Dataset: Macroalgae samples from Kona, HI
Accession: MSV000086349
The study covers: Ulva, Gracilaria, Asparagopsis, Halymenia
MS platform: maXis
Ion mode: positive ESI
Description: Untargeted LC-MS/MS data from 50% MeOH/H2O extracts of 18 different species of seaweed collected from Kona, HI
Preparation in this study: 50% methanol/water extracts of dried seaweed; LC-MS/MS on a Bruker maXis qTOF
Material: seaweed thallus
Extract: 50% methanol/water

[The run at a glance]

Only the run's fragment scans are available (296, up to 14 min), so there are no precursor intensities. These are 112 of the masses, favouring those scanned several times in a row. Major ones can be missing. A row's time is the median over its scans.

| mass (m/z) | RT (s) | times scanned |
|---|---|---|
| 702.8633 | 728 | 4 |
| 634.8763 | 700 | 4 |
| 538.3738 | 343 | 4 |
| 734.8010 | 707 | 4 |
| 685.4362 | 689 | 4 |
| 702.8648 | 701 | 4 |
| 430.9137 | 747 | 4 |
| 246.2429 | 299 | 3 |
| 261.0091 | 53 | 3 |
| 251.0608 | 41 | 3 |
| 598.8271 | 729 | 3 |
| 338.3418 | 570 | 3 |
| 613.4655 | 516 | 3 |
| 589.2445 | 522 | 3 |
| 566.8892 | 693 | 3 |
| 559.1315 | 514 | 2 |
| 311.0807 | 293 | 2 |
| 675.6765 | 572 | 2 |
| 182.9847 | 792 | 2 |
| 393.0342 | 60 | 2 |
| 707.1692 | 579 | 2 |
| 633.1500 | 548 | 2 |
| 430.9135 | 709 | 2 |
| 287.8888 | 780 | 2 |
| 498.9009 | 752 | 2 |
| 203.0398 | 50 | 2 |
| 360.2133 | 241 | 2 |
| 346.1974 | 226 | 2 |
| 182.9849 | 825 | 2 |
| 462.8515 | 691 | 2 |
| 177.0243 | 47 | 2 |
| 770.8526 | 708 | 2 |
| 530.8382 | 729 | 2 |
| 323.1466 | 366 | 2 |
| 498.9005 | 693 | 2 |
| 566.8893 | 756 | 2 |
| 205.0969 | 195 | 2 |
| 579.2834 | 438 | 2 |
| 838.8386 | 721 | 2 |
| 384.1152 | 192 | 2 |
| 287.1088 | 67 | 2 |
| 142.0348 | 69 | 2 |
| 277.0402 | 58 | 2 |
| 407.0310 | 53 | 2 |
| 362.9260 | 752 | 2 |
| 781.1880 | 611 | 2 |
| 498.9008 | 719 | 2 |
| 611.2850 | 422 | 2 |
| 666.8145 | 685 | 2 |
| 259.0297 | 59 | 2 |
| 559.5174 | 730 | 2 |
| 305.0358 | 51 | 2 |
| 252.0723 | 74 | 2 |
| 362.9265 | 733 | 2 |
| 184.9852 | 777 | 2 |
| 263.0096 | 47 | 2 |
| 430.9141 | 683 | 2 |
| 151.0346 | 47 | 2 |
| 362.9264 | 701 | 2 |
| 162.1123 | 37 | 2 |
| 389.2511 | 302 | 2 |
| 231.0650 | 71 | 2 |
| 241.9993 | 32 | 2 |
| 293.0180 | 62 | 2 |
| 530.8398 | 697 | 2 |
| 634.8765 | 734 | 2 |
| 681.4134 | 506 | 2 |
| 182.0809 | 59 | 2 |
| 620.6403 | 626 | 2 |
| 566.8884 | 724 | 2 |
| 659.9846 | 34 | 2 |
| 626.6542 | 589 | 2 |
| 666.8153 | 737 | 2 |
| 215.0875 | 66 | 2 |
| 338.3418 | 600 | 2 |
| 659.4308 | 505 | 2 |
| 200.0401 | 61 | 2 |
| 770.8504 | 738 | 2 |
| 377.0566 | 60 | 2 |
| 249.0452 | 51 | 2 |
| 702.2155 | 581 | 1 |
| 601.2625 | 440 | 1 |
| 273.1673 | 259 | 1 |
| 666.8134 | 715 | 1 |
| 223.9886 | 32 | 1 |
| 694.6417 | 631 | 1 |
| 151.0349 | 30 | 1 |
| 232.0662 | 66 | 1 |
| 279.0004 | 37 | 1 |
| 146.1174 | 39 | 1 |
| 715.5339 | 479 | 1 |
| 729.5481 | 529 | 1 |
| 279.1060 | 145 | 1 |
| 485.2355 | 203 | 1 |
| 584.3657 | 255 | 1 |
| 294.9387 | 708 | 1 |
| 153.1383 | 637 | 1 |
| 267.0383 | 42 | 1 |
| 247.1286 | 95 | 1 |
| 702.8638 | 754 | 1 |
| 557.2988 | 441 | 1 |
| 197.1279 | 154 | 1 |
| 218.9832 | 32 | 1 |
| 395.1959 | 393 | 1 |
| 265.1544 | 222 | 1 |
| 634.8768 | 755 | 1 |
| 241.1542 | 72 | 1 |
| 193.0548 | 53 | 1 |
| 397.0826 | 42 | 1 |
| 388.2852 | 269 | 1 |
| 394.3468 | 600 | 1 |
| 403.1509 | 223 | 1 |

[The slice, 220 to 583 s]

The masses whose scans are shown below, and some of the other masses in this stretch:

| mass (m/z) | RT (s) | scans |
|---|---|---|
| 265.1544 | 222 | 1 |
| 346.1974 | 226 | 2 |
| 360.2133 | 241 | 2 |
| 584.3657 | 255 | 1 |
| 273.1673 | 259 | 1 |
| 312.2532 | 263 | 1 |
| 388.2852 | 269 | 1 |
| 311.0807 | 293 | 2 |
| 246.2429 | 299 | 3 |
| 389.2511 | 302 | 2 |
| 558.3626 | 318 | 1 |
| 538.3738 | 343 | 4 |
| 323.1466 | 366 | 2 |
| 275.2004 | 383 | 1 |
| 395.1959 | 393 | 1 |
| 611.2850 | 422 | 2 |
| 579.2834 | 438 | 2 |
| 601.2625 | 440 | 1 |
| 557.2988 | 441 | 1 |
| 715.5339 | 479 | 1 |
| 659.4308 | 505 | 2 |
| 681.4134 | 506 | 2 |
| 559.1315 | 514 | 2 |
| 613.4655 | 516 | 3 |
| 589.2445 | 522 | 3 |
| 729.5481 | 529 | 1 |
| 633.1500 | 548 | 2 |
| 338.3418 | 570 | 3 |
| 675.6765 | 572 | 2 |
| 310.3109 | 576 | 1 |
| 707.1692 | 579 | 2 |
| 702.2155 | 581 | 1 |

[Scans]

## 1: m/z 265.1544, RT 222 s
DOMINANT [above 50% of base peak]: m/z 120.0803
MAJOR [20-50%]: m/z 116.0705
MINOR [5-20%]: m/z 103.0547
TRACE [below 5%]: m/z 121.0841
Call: Likely formula C14H20N2O3 ([M+H]+, ion C14H21N2O3+). Estimated probability 0.99. Likely class: Carboxylic acids and derivatives.
Peak formulas, by exact mass: m/z 103.0547 C8H7+; m/z 116.0705 C5H10NO2+; m/z 120.0803 C8H10N+

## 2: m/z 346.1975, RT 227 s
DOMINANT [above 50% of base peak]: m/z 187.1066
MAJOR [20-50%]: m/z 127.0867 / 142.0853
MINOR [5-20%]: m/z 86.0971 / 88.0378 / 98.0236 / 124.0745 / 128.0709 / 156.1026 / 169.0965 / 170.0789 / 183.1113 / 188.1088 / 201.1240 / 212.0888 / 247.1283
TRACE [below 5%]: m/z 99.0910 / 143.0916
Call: Tentatively Asp-Val-Leu, CC(C)CC(NC(=O)C(NC(=O)C(N)CC(=O)O)C(C)C)C(=O)O or a related isomer (C15H27N3O6, [M+H]+). Estimated probability 0.50. Likely class: Polypeptides.
Peak formulas, by exact mass: m/z 86.0971 C5H12N+; m/z 98.0236 C4H4NO2+; m/z 99.0910 C5H11N2+; m/z 127.0867 C6H11N2O+; m/z 128.0709 C6H10NO2+; m/z 142.0853 C7H12NO2+; m/z 156.1026 C8H14NO2+; m/z 169.0965 C8H13N2O2+; m/z 187.1066 C8H15N2O3+; m/z 201.1240 C9H17N2O3+; m/z 247.1283 C10H19N2O5+ (loss of C5H9NO)
Structure candidates for C15H27N3O6 [M+H]+, most likely first: Asp-Val-Leu, CC(C)CC(NC(=O)C(NC(=O)C(N)CC(=O)O)C(C)C)C(=O)O (0.17); Asp-Val-Ile, CCC(C)C(NC(=O)C(NC(=O)C(N)CC(=O)O)C(C)C)C(=O)O (0.08); none of these (0.75)

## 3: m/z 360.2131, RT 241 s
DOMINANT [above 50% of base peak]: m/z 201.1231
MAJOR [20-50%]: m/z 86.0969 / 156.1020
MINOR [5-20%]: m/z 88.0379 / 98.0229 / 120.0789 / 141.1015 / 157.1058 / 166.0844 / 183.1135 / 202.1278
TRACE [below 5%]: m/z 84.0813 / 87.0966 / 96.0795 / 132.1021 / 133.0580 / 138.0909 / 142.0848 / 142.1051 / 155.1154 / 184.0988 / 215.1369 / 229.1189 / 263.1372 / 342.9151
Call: Likely formula C16H29N3O6 ([M+H]+, ion C16H30N3O6+). Estimated probability 0.97. Likely class: Polypeptides.
Peak formulas, by exact mass: m/z 86.0969 C5H12N+; m/z 98.0229 C4H4NO2+; m/z 138.0909 C8H12NO+; m/z 141.1015 C7H13N2O+; m/z 156.1020 C8H14NO2+; m/z 183.1135 C9H15N2O2+; m/z 201.1231 C9H17N2O3+
Structure candidates for C16H29N3O6 [M+H]+, most likely first: Asp-Ile-Ile, CCC(C)C(NC(=O)C(NC(=O)C(N)CC(=O)O)C(C)CC)C(=O)O (0.11); Asp-Leu-Ile, CCC(C)C(NC(=O)C(CC(C)C)NC(=O)C(N)CC(=O)O)C(=O)O (0.08); Asp-Leu-Leu, CC(C)CC(NC(=O)C(CC(C)C)NC(=O)C(N)CC(=O)O)C(=O)O (0.07); Asp-Ile-Leu, CCC(C)C(NC(=O)C(N)CC(=O)O)C(=O)NC(CC(C)C)C(=O)O (0.07); none of these (0.67)

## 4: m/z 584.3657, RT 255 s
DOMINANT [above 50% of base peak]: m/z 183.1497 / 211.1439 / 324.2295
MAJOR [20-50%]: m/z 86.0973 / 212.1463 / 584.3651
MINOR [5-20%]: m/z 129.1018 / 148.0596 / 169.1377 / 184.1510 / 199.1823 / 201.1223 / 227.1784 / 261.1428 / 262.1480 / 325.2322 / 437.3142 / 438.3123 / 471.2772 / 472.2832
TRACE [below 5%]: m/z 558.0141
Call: Likely formula C28H49N5O8 ([M+H]+, ion C28H50N5O8+). Estimated probability 0.96. Likely class: Polypeptides.
Peak formulas, by exact mass: m/z 129.1018 C6H13N2O+; m/z 148.0596 C5H10NO4+; m/z 183.1497 C10H19N2O+; m/z 201.1223 C9H17N2O3+; m/z 211.1439 C11H19N2O2+; m/z 227.1784 C17H23+; m/z 324.2295 C19H32O4+•; m/z 438.3123 C27H40N3O2+; m/z 584.3651 C28H50N5O8+ precursor

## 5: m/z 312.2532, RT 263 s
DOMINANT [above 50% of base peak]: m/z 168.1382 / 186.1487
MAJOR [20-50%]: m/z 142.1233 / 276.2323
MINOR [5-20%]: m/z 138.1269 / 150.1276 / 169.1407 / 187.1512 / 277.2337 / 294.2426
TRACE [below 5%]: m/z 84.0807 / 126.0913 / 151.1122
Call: Likely formula C18H33NO3 ([M+H]+, ion C18H34NO3+). Estimated probability 0.84.
Peak formulas, by exact mass: m/z 84.0807 C5H10N+; m/z 126.0913 C7H12NO+; m/z 138.1269 C9H16N+; m/z 142.1233 C8H16NO+; m/z 150.1276 C10H16N+; m/z 151.1122 C10H15O+; m/z 168.1382 C10H18NO+; m/z 186.1487 C10H20NO2+; m/z 276.2323 C18H30NO+ (loss of 2 H2O); m/z 294.2426 C18H32NO2+ (loss of H2O)

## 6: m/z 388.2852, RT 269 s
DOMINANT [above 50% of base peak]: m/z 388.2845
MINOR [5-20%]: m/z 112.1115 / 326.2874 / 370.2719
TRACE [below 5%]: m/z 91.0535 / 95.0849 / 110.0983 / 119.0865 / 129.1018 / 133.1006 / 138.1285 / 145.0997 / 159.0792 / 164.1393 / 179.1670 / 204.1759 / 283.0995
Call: Ion formula C24H38NO3+; adduct and structure open. Estimated probability 0.95.
Peak formulas, by exact mass: m/z 91.0535 C7H7+; m/z 95.0849 C7H11+; m/z 112.1115 C7H14N+; m/z 133.1006 C10H13+; m/z 138.1285 C9H16N+; m/z 370.2719 C24H36NO2+ (loss of H2O); m/z 388.2845 C24H38NO3+ precursor

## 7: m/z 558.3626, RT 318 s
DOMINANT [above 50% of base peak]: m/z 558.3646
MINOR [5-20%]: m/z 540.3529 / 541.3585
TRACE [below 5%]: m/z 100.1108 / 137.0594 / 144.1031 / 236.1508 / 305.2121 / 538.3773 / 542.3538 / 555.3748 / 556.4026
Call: Mass differences fit H2O to 540.3529.

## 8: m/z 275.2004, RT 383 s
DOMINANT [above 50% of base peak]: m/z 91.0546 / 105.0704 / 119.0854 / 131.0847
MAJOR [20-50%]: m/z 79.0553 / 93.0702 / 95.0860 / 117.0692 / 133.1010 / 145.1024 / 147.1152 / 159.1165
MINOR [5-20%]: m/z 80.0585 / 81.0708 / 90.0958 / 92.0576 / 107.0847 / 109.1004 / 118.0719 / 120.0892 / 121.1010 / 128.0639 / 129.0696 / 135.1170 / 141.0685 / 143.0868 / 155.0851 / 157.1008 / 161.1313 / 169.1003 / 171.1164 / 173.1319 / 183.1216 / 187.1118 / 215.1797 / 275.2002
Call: Ion formula C18H27O2+; adduct and structure open. Estimated probability 1.00. Likely class: Fatty Acyls.
Peak formulas, by exact mass: m/z 91.0546 C7H7+; m/z 93.0702 C7H9+; m/z 95.0860 C7H11+; m/z 105.0704 C8H9+; m/z 107.0847 C8H11+; m/z 109.1004 C8H13+; m/z 117.0692 C9H9+; m/z 119.0854 C9H11+; m/z 121.1010 C9H13+; m/z 129.0696 C10H9+; m/z 131.0847 C10H11+; m/z 133.1010 C10H13+; m/z 135.1170 C10H15+; m/z 157.1008 C12H13+; m/z 159.1165 C12H15+; m/z 161.1313 C12H17+; m/z 171.1164 C13H15+; m/z 173.1319 C13H17+; m/z 187.1118 C13H15O+ (loss of C5H12O); m/z 215.1797 C16H23+ (loss of C2H4O2); m/z 275.2002 C18H27O2+ precursor

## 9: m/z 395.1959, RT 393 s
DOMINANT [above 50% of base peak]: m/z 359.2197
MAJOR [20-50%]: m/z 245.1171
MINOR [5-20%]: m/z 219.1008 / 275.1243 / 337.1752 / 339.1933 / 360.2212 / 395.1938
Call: Likely formula C20H33ClO4 ([M+Na]+, ion C20H33ClNaO4+). A better scan would help confirm this. Estimated probability 0.90.
Peak formulas, by exact mass: m/z 275.1243 C14H20NaO4+; m/z 359.2197 C20H32NaO4+ (loss of HCl); m/z 395.1938 C20H33ClNaO4+ precursor
Structure candidates for C20H33ClO4 [M+Na]+, most likely first: CCCCCC=CCC(O)C=CC(Cl)C(O)CC=CCCCC(=O)O (in silico) (0.11); none of these (0.89)

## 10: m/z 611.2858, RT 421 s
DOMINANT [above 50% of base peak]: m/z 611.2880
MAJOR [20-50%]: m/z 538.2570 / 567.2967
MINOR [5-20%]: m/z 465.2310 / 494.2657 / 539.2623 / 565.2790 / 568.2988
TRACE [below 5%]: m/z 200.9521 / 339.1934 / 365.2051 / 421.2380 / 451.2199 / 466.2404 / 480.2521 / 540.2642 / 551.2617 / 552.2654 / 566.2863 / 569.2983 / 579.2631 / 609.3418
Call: Likely formula C35H38N4O6 ([M+H]+, ion C35H39N4O6+). Estimated probability 0.94. Likely class: Tetrapyrroles and derivatives.
Peak formulas, by exact mass: m/z 365.2051 C19H29N2O5+; m/z 465.2310 C34H29N2+; m/z 466.2404 C34H30N2+•; m/z 480.2521 C32H34NO3+; m/z 538.2570 C34H36NO5+ (loss of CH3N3O); m/z 565.2790 C34H37N4O4+ (loss of CH2O2); m/z 566.2863 C34H38N4O4+•; m/z 567.2967 C34H39N4O4+ (loss of CO2); m/z 611.2880 C35H39N4O6+ precursor

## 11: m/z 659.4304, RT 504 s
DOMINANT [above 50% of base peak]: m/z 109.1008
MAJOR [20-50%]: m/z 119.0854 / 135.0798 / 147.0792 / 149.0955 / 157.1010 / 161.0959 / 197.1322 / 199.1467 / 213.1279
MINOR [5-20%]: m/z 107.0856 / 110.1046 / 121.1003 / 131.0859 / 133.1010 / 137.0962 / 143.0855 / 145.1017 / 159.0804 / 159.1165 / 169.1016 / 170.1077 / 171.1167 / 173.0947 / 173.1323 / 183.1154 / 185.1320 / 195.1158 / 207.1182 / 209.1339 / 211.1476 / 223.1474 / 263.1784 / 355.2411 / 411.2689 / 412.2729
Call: Level 2: Fucoxanthin | C42H58O6 | [M+H]+ | C(C)(C=CC=C(C)C(=O)CC12OC1(C)CC(O)CC2(C)C)=CC=CC=C(C)C=CC=C(C)C=C=C1C(C)(C)CC(OC(C)=O)CC1(C)O. Compound class: Lipids and lipid-like molecules > Prenol lipids.
Peak formulas, by exact mass: m/z 107.0856 C8H11+; m/z 109.1008 C8H13+; m/z 119.0854 C9H11+; m/z 121.1003 C9H13+; m/z 133.1010 C10H13+; m/z 135.0798 C9H11O+; m/z 137.0962 C9H13O+; m/z 143.0855 C11H11+; m/z 145.1017 C11H13+; m/z 149.0955 C10H13O+; m/z 157.1010 C12H13+; m/z 159.0804 C11H11O+; m/z 159.1165 C12H15+; m/z 161.0959 C11H13O+; m/z 169.1016 C13H13+; m/z 171.1167 C13H15+; m/z 173.1323 C13H17+; m/z 185.1320 C14H17+; m/z 195.1158 C15H15+; m/z 197.1322 C15H17+; m/z 211.1476 C16H19+; m/z 213.1279 C15H17O+; m/z 223.1474 C17H19+; m/z 263.1784 C20H23+; m/z 355.2411 C27H31+

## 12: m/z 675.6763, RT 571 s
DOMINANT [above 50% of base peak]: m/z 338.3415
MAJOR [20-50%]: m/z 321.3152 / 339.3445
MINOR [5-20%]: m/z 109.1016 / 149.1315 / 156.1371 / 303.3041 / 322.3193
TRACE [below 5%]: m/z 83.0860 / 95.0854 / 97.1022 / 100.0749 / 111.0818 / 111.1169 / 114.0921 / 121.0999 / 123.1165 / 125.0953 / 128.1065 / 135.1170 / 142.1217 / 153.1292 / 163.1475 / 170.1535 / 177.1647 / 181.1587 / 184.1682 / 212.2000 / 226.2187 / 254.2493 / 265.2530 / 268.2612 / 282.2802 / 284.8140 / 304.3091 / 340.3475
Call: Ion formula C44H87N2O2+; adduct and structure open. Estimated probability 0.99. Likely class: Fatty Acyls.
Peak formulas, by exact mass: m/z 109.1016 C8H13+; m/z 111.1169 C8H15+; m/z 114.0921 C6H12NO+; m/z 135.1170 C10H15+; m/z 142.1217 C8H16NO+; m/z 149.1315 C11H17+; m/z 156.1371 C9H18NO+; m/z 163.1475 C12H19+; m/z 170.1535 C10H20NO+; m/z 303.3041 C22H39+; m/z 321.3152 C22H41O+; m/z 338.3415 C22H44NO+

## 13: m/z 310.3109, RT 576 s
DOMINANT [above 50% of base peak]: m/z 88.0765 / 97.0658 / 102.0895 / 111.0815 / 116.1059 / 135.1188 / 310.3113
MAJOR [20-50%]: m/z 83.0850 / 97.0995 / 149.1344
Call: Likely formula C20H39NO ([M+H]+, ion C20H40NO+).

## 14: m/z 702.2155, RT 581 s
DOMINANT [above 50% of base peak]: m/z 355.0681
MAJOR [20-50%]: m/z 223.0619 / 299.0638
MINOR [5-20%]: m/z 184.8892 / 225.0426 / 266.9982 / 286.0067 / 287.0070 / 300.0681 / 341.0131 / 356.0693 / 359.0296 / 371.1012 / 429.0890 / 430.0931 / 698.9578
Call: Reads as siloxane background ion. Estimated probability 0.95.

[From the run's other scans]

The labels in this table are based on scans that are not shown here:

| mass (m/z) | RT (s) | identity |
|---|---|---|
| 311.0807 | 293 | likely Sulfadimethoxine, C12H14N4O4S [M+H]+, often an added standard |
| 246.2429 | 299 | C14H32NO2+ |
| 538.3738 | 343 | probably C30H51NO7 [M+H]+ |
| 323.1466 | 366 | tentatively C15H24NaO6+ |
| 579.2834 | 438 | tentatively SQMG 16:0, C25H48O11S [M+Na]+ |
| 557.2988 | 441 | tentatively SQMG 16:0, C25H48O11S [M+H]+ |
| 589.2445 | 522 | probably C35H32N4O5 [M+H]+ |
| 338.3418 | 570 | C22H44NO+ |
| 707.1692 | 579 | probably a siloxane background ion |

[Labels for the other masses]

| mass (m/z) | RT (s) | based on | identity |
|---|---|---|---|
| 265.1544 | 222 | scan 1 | probably C14H20N2O3 [M+H]+ |
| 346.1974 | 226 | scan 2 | tentatively Asp-Val-Leu or an isomer, C15H27N3O6 [M+H]+ |
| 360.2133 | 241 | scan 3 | probably C16H29N3O6 [M+H]+ |
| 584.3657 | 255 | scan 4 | probably C28H49N5O8 [M+H]+ |
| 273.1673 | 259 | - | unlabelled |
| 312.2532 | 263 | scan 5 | probably C18H33NO3 [M+H]+ |
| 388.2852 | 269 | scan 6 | C24H38NO3+ |
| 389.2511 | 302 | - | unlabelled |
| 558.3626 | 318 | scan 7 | unlabelled |
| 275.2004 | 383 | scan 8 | C18H27O2+ |
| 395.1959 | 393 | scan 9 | probably C20H33ClO4 [M+Na]+ |
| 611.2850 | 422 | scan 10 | probably C35H38N4O6 [M+H]+ |
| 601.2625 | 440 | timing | probably [M+2Na-H]+ of the molecule that gives 557.2988 (tentatively SQMG 16:0) |
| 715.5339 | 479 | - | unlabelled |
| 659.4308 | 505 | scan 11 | putatively Fucoxanthin, C42H58O6 [M+H]+ |
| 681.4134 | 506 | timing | probably [M+Na]+ of the molecule that gives 659.4308 (putatively Fucoxanthin) |
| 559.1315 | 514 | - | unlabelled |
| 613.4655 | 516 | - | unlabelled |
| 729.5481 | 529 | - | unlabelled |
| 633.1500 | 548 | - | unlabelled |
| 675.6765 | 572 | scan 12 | C44H87N2O2+ |
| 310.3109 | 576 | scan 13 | probably C20H39NO [M+H]+ |
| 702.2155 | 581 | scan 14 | probably a siloxane background ion |

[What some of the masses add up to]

- At 441 s, 2 masses probably come from one molecule, tentatively SQMG 16:0 (C25H48O11S): 557.2988 [M+H]+ and 601.2625 [M+2Na-H]+.
- At 505 s, 2 masses probably come from one molecule, putatively Fucoxanthin (C42H58O6): 659.4308 [M+H]+ and 681.4134 [M+Na]+.